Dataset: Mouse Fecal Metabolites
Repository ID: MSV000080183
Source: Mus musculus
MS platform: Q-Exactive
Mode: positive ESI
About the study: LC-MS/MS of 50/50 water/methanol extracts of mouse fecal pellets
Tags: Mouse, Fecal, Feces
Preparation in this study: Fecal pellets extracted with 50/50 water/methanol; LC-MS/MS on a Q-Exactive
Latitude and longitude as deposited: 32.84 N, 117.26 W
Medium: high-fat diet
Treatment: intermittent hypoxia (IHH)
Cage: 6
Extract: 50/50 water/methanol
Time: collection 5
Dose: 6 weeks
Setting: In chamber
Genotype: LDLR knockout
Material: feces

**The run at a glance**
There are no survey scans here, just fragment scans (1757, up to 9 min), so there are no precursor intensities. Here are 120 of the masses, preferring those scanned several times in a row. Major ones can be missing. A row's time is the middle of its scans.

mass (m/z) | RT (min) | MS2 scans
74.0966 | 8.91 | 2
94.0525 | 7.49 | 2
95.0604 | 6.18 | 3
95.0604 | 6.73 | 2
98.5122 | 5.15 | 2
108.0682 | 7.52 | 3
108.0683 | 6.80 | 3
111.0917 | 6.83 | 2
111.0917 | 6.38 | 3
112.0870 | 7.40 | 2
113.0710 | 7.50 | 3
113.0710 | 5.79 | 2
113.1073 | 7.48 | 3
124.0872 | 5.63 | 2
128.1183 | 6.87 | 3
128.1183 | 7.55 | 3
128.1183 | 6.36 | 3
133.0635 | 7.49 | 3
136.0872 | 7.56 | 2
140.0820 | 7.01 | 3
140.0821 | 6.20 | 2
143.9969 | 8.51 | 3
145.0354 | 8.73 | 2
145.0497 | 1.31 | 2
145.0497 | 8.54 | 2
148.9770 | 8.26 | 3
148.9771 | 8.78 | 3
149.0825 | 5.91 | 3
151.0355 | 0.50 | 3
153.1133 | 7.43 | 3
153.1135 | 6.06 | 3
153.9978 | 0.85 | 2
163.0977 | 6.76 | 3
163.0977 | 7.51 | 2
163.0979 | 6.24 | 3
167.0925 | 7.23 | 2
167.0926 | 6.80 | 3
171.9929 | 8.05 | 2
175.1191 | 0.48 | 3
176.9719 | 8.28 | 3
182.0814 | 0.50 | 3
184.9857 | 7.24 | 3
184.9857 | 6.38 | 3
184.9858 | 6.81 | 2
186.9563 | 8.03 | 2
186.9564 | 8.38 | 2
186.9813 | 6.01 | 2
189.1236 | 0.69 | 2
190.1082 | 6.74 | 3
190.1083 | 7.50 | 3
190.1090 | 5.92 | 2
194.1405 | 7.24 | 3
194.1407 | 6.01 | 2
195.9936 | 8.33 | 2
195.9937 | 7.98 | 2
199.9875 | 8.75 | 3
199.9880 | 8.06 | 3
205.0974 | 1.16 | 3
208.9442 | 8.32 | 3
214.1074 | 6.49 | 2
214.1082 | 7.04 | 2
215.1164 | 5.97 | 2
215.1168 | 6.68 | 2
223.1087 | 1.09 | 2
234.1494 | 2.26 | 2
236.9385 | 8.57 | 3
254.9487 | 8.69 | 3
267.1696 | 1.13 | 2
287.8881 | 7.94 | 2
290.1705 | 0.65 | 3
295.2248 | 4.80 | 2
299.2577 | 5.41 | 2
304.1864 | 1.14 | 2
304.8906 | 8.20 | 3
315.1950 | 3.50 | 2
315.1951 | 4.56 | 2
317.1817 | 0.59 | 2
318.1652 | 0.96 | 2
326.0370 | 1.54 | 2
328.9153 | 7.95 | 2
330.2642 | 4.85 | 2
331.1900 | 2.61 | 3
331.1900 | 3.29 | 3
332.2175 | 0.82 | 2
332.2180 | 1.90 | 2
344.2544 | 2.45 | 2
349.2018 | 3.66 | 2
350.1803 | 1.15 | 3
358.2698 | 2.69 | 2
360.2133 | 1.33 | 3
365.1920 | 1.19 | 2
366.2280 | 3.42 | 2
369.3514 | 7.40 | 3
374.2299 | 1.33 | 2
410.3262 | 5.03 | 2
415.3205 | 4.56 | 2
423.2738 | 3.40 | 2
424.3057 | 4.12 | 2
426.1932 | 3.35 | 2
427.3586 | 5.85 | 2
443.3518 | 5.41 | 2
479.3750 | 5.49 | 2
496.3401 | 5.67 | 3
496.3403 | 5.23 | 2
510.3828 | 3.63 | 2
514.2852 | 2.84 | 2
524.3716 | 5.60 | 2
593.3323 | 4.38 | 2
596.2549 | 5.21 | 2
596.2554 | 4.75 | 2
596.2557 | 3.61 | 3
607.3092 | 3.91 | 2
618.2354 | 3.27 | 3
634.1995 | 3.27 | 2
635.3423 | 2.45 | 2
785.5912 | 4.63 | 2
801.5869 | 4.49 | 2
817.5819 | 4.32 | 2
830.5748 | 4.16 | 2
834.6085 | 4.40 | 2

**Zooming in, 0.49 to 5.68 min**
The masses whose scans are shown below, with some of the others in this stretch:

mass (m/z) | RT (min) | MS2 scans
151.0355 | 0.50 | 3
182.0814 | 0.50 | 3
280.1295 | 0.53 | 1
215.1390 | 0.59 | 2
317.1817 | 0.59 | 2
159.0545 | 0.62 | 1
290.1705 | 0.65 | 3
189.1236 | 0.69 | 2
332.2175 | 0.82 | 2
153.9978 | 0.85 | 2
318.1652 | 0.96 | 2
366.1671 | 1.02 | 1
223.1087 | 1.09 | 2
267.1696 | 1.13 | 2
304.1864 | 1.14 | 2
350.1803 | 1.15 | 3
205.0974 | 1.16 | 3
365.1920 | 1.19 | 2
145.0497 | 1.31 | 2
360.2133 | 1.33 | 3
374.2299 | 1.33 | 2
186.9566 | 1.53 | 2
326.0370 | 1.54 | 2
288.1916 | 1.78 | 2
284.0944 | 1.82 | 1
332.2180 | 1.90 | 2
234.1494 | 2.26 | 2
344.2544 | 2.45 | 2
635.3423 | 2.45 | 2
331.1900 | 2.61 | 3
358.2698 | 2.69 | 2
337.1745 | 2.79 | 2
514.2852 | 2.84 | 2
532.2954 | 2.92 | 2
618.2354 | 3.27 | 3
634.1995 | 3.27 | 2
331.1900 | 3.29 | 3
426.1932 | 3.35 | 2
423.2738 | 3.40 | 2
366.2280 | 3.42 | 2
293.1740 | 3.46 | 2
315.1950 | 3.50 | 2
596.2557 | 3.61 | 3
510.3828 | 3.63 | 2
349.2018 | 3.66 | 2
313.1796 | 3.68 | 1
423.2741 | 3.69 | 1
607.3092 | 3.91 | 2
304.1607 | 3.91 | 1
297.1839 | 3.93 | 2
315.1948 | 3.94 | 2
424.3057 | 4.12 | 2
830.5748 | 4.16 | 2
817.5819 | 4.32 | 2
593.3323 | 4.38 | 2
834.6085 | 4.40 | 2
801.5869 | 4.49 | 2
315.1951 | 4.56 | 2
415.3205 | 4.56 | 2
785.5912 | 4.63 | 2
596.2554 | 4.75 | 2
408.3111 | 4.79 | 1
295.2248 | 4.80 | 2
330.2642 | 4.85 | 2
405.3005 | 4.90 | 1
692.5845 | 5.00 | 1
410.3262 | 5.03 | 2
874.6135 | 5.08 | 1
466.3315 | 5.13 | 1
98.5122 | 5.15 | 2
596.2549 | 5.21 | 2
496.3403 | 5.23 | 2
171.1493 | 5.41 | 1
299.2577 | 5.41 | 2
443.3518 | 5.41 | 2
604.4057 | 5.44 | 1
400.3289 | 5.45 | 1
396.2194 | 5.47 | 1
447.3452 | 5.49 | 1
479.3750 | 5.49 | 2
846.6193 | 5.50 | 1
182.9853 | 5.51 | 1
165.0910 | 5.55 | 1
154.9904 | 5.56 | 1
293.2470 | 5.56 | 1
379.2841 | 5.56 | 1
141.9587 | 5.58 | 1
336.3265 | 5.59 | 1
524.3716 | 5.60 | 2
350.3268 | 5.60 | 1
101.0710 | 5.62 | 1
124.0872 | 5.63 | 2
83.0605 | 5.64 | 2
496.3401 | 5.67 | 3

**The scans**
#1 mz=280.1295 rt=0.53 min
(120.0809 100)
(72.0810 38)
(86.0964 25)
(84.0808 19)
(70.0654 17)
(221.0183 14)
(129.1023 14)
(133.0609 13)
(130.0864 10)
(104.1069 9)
Tentatively Phe-Asn, NC(=O)CC(NC(=O)C(N)Cc1ccccc1)C(=O)O or a related isomer (C13H17N3O4, [M+H]+). Class: Carboxylic acids and derivatives.
Peaks:
- 133.0609 C4H9N2O3+
- 130.0864 C6H12NO2+
- 129.1023 C6H13N2O+
- 120.0809 C8H10N+
- 104.1069 C5H14NO+
- 86.0964 C5H12N+
- 84.0808 C5H10N+
- 72.0810 C4H10N+
- 70.0654 C4H8N+

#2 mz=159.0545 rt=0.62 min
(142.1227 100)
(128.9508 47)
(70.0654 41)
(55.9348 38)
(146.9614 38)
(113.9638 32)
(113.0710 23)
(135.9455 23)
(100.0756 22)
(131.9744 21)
No confident formula. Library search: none.

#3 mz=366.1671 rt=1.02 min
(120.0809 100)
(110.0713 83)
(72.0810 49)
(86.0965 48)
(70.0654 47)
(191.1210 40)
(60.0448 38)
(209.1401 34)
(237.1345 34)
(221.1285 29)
Tentatively Ala-Phe-Glu, CC(N)C(=O)NC(Cc1ccccc1)C(=O)NC(CCC(=O)O)C(=O)O or a related isomer (C17H23N3O6, [M+H]+).
Candidates for C17H23N3O6 [M+H]+, with the chance of each:
- 14% Ala-Phe-Glu, CC(N)C(=O)NC(Cc1ccccc1)C(=O)NC(CCC(=O)O)C(=O)O
- 86% none of these
Peaks:
- 221.1285 C12H17N2O2+
- 120.0809 C8H10N+
- 110.0713 C5H8N3+
- 86.0965 C5H12N+
- 72.0810 C4H10N+
- 70.0654 C4H8N+
- 60.0448 C2H6NO+

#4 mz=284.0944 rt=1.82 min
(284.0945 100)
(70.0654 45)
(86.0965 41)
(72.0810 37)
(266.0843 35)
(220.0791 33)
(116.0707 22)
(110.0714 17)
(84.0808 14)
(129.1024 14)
Precursor loses H2O to 266.0843, CH2O2 + H2O to 220.0791. Small ions: 116.0707 C5H10NO2+, 86.0965 C5H12N+, 84.0808 C5H10N+, 72.0810 C4H10N+, 70.0654 C4H8N+. No confident formula. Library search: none.

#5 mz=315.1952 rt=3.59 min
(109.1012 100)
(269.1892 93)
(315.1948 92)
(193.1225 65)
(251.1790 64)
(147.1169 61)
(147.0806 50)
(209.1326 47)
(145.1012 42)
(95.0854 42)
Composition C20H27O3+; not identified further.
Peaks:
- 315.1948 C20H27O3+ precursor
- 269.1892 C19H25O+ (CH2O2 lost)
- 251.1790 C19H23+ (CH2O2 + H2O lost)
- 209.1326 C16H17+
- 193.1225 C12H17O2+
- 147.1169 C11H15+
- 147.0806 C10H11O+
- 145.1012 C11H13+
- 109.1012 C8H13+
- 95.0854 C7H11+

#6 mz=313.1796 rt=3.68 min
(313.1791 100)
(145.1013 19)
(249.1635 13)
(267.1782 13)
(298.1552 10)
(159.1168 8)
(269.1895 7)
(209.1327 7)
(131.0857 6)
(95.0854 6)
Composition C20H25O3+; not identified further.
Peaks:
- 313.1791 C20H25O3+ precursor
- 298.1552 C19H22O3+•
- 269.1895 C19H25O+ (CO2 lost)
- 249.1635 C19H21+ (CH2O2 + H2O lost)
- 209.1327 C16H17+
- 159.1168 C12H15+
- 145.1013 C11H13+
- 131.0857 C10H11+
- 95.0854 C7H11+

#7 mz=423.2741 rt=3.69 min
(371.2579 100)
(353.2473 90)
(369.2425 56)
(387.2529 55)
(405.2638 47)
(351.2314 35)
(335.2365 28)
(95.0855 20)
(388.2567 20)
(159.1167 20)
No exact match. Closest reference: a known compound, COC(=O)CCC(C)C1CCC2C3C(=O)C(O)C4CC(O)CCC4(C)C3CCC12C ([M+H]+ 421.2949), shifted by +1.9793 (+O -CH2). Ion C24H39O6+, neutral C24H38O6. The formula is firmer than the structure.
Peaks:
- 405.2638 C24H37O5+ (H2O lost)
- 387.2529 C24H35O4+ (2 H2O lost)
- 369.2425 C24H33O3+ (3 H2O lost)
- 159.1167 C12H15+
- 95.0855 C7H11+

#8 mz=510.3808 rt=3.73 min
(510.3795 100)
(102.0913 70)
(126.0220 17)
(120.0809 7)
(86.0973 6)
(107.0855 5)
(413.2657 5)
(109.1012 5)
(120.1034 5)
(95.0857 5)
Small ions: 120.0809 C8H10N+, 109.1012 C8H13+, 107.0855 C8H11+, 95.0857 C7H11+, 86.0973 C5H12N+. No confident formula. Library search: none.

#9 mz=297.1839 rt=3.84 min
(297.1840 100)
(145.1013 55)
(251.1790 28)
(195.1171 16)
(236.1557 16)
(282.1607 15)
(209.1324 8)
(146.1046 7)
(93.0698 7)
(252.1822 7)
Composition C20H25O2+; not identified further. Class: Prenol lipids.
Peaks:
- 297.1840 C20H25O2+ precursor
- 282.1607 C19H22O2+•
- 251.1790 C19H23+ (CH2O2 lost)
- 236.1557 C18H20+•
- 209.1324 C16H17+ (C4H8O2 lost)
- 195.1171 C15H15+
- 145.1013 C11H13+
- 93.0698 C7H9+

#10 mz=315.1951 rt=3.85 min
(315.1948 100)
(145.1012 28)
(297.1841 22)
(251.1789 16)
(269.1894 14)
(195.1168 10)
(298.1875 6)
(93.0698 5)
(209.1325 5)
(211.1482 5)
Composition C20H27O3+; not identified further. Class: Prenol lipids.
Peaks:
- 315.1948 C20H27O3+ precursor
- 297.1841 C20H25O2+ (H2O lost)
- 269.1894 C19H25O+ (CH2O2 lost)
- 251.1789 C19H23+ (CH2O2 + H2O lost)
- 211.1482 C16H19+
- 209.1325 C16H17+
- 195.1168 C15H15+
- 145.1012 C11H13+
- 93.0698 C7H9+

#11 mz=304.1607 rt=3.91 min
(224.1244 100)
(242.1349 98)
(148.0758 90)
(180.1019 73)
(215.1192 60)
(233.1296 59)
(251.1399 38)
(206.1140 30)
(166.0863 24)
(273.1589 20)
No confident formula. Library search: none.

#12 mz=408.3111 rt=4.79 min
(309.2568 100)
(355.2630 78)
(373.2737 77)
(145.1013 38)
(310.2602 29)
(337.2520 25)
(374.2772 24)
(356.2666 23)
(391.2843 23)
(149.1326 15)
Tentative: 12-Ketolithocholic acid (C24H38O4, [M+NH4]+), C12CC(=O)C3(C)C(C(C)CCC(=O)O)CCC3C1CCC1CC(O)CCC12C, or a close isomer. Compound class: Lipids and lipid-like molecules > Steroids and steroid derivatives.
Peaks:
- 391.2843 C24H39O4+ (NH3 lost)
- 373.2737 C24H37O3+ (H2O + NH3 lost)
- 355.2630 C24H35O2+ (2 H2O + NH3 lost)
- 337.2520 C24H33O+
- 309.2568 C23H33+
- 149.1326 C11H17+
- 145.1013 C11H13+

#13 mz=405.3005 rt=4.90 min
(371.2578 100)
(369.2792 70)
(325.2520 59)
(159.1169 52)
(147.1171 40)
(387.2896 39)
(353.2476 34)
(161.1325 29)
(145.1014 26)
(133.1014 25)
C25H41O4+; most likely C25H40O4 as [M+H]+. No structure assigned. Class: Steroids and steroid derivatives.
Candidates for C25H40O4 [M+H]+, with the chance of each:
- 7% COC(=O)CCC(C)C1CCC2C3C(O)CC4=CC(O)CCC4(C)C3CCC12C
- 5% COC(=O)CCC(C)C1CCC2C3CCC4CC(O)CCC4(C)C34OC4CC12C
- 88% none of these
Peaks:
- 387.2896 C25H39O3+ (H2O lost)
- 371.2578 C24H35O3+
- 369.2792 C25H37O2+ (2 H2O lost)
- 353.2476 C24H33O2+
- 325.2520 C23H33O+
- 161.1325 C12H17+
- 159.1169 C12H15+
- 147.1171 C11H15+
- 145.1014 C11H13+
- 133.1014 C10H13+

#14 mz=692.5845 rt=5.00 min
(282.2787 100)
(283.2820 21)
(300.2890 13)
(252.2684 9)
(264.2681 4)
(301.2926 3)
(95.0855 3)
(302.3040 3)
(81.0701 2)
Candidate ion formulas, none certain: C42H78NO6+ 0.28. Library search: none.

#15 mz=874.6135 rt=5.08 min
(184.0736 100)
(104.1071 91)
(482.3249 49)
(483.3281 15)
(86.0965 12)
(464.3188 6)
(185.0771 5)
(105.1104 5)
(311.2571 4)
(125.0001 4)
Small ions: 104.1071 C5H14NO+, 86.0965 C5H12N+. No confident formula. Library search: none.

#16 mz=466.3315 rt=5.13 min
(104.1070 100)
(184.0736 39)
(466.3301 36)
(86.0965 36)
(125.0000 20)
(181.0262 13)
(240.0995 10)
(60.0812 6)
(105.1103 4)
[M+H]+ of LPC O-15:1, C23H48NO6P.
Peaks:
- 466.3301 C23H49NO6P+ precursor
- 240.0995 C8H19NO5P+
- 184.0736 C5H15NO4P+
- 181.0262 C5H10O5P+
- 125.0000 C2H6O4P+
- 104.1070 C5H14NO+
- 86.0965 C5H12N+
- 60.0812 C3H10N+

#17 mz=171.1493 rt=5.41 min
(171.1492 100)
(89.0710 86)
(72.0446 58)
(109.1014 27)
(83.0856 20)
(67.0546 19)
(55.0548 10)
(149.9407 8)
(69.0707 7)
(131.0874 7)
Tentatively 3-Cyclohexyl-1,1-dimethylurea, CN(C)C(=O)NC1CCCCC1 (C9H18N2O, [M+H]+).
Candidates for C9H18N2O [M+H]+, with the chance of each:
- 62% 3-Cyclohexyl-1,1-dimethylurea, CN(C)C(=O)NC1CCCCC1
- 38% none of these
Peaks:
- 171.1492 C9H19N2O+ precursor
- 109.1014 C8H13+ (CH6N2O lost)
- 89.0710 C3H9N2O+ (C6H10 lost)
- 83.0856 C6H11+ (C3H8N2O lost)
- 72.0446 C3H6NO+ (C6H13N lost)
- 69.0707 C5H9+
- 67.0546 C5H7+
- 55.0548 C4H7+

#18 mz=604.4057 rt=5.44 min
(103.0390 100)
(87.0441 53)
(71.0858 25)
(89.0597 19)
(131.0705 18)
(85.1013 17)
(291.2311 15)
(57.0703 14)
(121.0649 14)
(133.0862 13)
Tentatively CCCCCCCCCc1ccc(OCCOCCOCCOCCOCCOCCOCCOCC(=O)O)cc1 or a related isomer (C31H54O10, [M+NH4]+). Class: Phenol ethers.
Candidates for C31H54O10 [M+NH4]+, with the chance of each:
- 39% CCCCCCCCCc1ccc(OCCOCCOCCOCCOCCOCCOCCOCC(=O)O)cc1
- 5% CCC(C)CCC(CC)c1ccc(OCCOCCOCCOCCOCCOCCOCCOCC(=O)O)cc1
- 3% CCCCCCC(C)(C)c1ccc(OCCOCCOCCOCCOCCOCCOCCOCC(=O)O)cc1 (in silico)
- 53% none of these
Peaks:
- 291.2311 C19H31O2+
- 133.0862 C6H13O3+
- 131.0705 C6H11O3+
- 121.0649 C8H9O+
- 103.0390 C4H7O3+
- 89.0597 C4H9O2+
- 87.0441 C4H7O2+
- 85.1013 C6H13+
- 71.0858 C5H11+
- 57.0703 C4H9+

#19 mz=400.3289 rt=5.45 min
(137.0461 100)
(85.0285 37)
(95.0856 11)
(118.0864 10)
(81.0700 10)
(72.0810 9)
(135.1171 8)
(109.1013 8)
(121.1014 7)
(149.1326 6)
Ion formula probably C27H43O2+. What was isolated is the M+1 isotope of that ion.

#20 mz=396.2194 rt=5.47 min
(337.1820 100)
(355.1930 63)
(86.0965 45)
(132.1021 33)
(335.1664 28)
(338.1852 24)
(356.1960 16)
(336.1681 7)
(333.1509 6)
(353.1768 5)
Candidate ion formulas, none certain: C21H34NO4S+ 0.58; C24H30NO4+ 0.40. The first would be C21H33NO4S as [M+H]+. Under C21H34NO4S+: fragments: 355.1930 C19H31O4S+, 353.1768 C19H29O4S+, 337.1820 C19H29O3S+, 335.1664 C19H27O3S+, 333.1509 C19H25O3S+, 132.1021 C6H14NO2+, 86.0965 C5H12N+. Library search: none.

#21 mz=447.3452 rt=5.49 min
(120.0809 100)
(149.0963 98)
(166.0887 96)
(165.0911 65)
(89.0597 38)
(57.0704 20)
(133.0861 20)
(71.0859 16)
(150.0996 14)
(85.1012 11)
Small ions: 120.0809 C8H10N+, 89.0597 C4H9O2+, 85.1012 C6H13+, 71.0859 C5H11+, 57.0704 C4H9+. No confident formula. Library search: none.

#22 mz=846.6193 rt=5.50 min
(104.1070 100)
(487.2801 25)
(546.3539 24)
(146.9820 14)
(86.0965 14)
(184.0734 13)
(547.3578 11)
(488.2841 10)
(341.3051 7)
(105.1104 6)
Small ions: 104.1070 C5H14NO+, 86.0965 C5H12N+. No confident formula. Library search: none.

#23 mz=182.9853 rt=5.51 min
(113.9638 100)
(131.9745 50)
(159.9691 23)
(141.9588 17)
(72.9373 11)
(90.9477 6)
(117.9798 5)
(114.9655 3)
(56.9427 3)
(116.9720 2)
Reads as inorganic or metal-containing ion.

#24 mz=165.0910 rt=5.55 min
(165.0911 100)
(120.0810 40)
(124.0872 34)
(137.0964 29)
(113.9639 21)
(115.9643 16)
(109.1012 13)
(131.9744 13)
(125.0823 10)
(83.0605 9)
Precursor loses CO to 137.0964. Small ions: 120.0810 C8H10N+, 109.1012 C8H13+. No confident formula. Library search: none.

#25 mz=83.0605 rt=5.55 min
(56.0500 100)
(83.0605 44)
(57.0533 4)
C4H7N2+; most likely C4H6N2 as [M+H]+. No structure assigned.
Candidates for C4H6N2 [M+H]+, with the chance of each:
- 15% Fomepizole, Cc1cn[nH]c1
- 8% 4-methylimidazole, Cc1cnc[nH]1
- 8% 1-Methylimidazole, Cn1ccnc1
- 4% 2-Methylimidazole, Cc1ncc[nH]1
- 65% none of these
Peaks:
- 83.0605 C4H7N2+ precursor
- 56.0500 C3H6N+ (HCN lost)

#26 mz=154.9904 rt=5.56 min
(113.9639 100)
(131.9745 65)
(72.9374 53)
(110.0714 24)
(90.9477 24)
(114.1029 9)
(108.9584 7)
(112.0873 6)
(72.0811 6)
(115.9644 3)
Probably not a sample metabolite as such: iron adduct ion, FeC4H7N2O+.

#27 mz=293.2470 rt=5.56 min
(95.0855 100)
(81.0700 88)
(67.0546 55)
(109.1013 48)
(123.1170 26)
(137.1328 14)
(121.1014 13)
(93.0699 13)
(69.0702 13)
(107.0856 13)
A weak lead: FA 18:3 methyl ester, C19H32O2, [M+H]+.
Peaks:
- 137.1328 C10H17+
- 123.1170 C9H15+
- 121.1014 C9H13+
- 109.1013 C8H13+
- 107.0856 C8H11+
- 95.0855 C7H11+
- 93.0699 C7H9+
- 81.0700 C6H9+
- 69.0702 C5H9+
- 67.0546 C5H7+

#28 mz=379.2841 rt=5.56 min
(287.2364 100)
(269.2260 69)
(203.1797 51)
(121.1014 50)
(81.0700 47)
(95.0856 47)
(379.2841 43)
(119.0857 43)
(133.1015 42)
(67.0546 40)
C23H39O4+; most likely C23H38O4 as [M+H]+. No structure assigned. Class: Glycerolipids.
Peaks:
- 379.2841 C23H39O4+ precursor
- 287.2364 C20H31O+ (C3H8O3 lost)
- 269.2260 C20H29+
- 203.1797 C15H23+
- 133.1015 C10H13+
- 121.1014 C9H13+
- 119.0857 C9H11+
- 95.0856 C7H11+
- 81.0700 C6H9+
- 67.0546 C5H7+

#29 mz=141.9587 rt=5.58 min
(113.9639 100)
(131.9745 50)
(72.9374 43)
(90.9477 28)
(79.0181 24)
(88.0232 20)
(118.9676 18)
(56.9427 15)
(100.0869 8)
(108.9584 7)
Reads as inorganic or metal-containing ion.

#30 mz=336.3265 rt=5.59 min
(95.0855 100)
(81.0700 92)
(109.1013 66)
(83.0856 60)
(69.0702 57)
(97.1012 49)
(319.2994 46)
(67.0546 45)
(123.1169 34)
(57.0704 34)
A weak lead: FA 22:2 amide, C22H41NO, [M+H]+.
Peaks:
- 319.2994 C22H39O+ (NH3 lost)
- 123.1169 C9H15+
- 109.1013 C8H13+
- 97.1012 C7H13+
- 95.0855 C7H11+
- 83.0856 C6H11+
- 81.0700 C6H9+
- 69.0702 C5H9+
- 67.0546 C5H7+
- 57.0704 C4H9+

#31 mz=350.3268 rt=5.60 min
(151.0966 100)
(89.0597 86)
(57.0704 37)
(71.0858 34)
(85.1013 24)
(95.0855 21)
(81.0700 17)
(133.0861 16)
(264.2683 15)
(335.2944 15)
Tentatively 2-[2-(2-tridecoxyethoxy)ethoxy]ethanol, CCCCCCCCCCCCCOCCOCCOCCO or a related isomer (C19H40O4, [M+NH4]+). Class: Organooxygen compounds.
Peaks:
- 264.2683 C18H34N+
- 151.0966 C6H15O4+
- 95.0855 C7H11+
- 85.1013 C6H13+
- 81.0700 C6H9+
- 71.0858 C5H11+
- 57.0704 C4H9+

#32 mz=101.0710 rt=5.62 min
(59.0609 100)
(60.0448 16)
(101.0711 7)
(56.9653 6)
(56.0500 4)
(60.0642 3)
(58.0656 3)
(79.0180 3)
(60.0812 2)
C4H9N2O+; most likely C4H8N2O as [M+H]+. No structure assigned.
Candidates for C4H8N2O [M+H]+, with the chance of each:
- 19% N-(1-aminoethenyl)acetamide, C=C(N)NC(C)=O
- 7% N-(methyliminomethyl)acetamide, CN=CNC(C)=O
- 74% none of these
Peaks:
- 101.0711 C4H9N2O+ precursor
- 60.0448 C2H6NO+ (C2H3N lost)
- 59.0609 C2H7N2+ (C2H2O lost)
- 56.0500 C3H6N+ (CH3NO lost)

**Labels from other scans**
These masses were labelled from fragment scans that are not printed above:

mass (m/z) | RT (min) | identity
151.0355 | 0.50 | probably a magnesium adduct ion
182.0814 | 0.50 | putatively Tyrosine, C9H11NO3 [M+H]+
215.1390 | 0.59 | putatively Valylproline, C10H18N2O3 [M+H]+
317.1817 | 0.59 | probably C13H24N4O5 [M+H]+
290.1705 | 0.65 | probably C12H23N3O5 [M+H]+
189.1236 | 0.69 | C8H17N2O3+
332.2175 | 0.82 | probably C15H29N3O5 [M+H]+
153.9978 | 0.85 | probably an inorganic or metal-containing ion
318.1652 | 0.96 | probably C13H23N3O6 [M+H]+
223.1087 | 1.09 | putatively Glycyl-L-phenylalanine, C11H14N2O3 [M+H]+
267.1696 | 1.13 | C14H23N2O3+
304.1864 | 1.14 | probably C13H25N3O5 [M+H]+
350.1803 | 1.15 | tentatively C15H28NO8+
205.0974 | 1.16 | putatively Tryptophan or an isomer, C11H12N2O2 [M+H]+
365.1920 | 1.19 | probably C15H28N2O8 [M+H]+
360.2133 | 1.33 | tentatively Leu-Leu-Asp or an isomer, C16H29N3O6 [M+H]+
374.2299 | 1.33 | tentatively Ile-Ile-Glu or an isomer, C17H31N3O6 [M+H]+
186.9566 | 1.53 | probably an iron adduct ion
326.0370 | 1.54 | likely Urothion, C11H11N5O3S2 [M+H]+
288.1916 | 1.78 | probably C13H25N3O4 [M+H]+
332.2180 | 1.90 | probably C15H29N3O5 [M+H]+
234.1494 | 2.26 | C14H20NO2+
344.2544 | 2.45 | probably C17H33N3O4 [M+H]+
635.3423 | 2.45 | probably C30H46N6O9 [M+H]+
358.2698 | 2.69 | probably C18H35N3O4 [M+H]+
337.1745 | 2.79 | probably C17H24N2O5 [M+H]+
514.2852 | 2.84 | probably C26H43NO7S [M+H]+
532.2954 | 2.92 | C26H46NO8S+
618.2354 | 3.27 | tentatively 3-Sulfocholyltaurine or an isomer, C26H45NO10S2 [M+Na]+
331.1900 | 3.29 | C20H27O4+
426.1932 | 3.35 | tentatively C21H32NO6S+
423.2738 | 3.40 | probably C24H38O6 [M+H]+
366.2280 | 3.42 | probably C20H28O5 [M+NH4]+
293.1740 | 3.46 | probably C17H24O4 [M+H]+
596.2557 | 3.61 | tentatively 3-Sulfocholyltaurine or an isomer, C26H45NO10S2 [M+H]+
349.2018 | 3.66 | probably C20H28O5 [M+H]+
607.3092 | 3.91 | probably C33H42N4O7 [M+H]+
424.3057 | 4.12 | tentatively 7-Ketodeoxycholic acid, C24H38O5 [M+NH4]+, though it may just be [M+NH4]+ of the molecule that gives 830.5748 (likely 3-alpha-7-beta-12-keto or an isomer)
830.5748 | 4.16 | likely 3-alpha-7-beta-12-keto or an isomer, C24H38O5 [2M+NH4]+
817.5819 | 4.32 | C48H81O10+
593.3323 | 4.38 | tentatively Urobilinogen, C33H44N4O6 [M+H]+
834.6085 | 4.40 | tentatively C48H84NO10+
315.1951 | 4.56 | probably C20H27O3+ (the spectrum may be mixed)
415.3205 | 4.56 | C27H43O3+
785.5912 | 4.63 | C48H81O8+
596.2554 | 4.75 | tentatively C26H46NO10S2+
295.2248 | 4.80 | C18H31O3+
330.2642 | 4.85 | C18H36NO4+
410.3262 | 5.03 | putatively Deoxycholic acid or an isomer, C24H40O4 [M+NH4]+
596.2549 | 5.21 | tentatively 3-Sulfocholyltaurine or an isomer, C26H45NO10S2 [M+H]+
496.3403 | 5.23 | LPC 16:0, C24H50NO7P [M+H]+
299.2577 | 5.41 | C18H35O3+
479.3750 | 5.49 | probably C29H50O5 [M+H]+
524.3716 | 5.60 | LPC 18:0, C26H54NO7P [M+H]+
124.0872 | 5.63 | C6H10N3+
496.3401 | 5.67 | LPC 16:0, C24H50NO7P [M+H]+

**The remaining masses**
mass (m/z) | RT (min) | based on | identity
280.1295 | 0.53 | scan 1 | tentatively Phe-Asn or an isomer, C13H17N3O4 [M+H]+
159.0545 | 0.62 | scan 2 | no label
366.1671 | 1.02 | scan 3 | tentatively Ala-Phe-Glu or an isomer, C17H23N3O6 [M+H]+
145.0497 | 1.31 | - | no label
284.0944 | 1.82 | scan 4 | no label
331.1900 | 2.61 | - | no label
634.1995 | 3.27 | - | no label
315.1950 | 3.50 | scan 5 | C20H27O3+
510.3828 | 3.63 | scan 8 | no label
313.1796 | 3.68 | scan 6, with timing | probably [M+H-2H2O]+ of the molecule that gives 349.2018 (C20H28O5)
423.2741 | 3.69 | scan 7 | probably C24H38O6 [M+H]+
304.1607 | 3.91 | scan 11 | no label
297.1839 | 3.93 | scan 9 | C20H25O2+
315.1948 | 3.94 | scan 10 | C20H27O3+
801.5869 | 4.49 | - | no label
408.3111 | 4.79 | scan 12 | tentatively 12-Ketolithocholic acid or an isomer, C24H38O4 [M+NH4]+
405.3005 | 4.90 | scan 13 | probably C25H40O4 [M+H]+
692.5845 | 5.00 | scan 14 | no label
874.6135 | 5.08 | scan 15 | no label
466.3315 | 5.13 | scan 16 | LPC O-15:1, C23H48NO6P [M+H]+
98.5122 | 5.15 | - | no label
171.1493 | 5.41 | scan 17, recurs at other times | tentatively 3-Cyclohexyl-1,1-dimethylurea, C9H18N2O [M+H]+ (perhaps background, or a peak's tail)
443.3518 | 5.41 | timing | probably [M+H-2H2O]+ of the molecule that gives 479.3750 (C29H50O5)
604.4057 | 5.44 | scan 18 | tentatively CCCCCCCCCc1ccc(OCCOCCOCCOCCOCCOCCOCCOCC(=O)O)cc1 or an isomer, C31H54O10 [M+NH4]+, usually a lab contaminant
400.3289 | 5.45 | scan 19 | perhaps an isotope peak of C27H43O2+
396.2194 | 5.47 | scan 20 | no label
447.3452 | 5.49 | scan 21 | no label
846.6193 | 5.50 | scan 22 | no label
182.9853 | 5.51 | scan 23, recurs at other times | probably an inorganic or metal-containing ion (perhaps background, or a peak's tail)
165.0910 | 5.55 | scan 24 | no label
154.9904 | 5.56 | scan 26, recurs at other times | probably an iron adduct ion (perhaps background, or a peak's tail)
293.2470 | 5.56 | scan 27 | tentatively FA 18:3 methyl ester, C19H32O2 [M+H]+
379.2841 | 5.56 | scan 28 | probably C23H38O4 [M+H]+
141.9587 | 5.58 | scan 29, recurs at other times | probably an inorganic or metal-containing ion (perhaps background, or a peak's tail)
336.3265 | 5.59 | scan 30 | tentatively FA 22:2 amide, C22H41NO [M+H]+, usually a lab contaminant
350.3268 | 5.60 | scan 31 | tentatively 2-[2-(2-tridecoxyethoxy)ethoxy]ethanol or an isomer, C19H40O4 [M+NH4]+, usually a lab contaminant
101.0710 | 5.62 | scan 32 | probably C4H8N2O [M+H]+
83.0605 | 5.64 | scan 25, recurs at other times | probably C4H6N2 [M+H]+ (perhaps background, or a peak's tail)

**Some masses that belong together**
- At 3.66 min, 2 masses probably come from one molecule, C20H28O5: 349.2018 [M+H]+ and 313.1796 [M+H-2H2O]+.
- At 5.49 min, 2 masses probably come from one molecule, C29H50O5: 479.3750 [M+H]+ and 443.3518 [M+H-2H2O]+.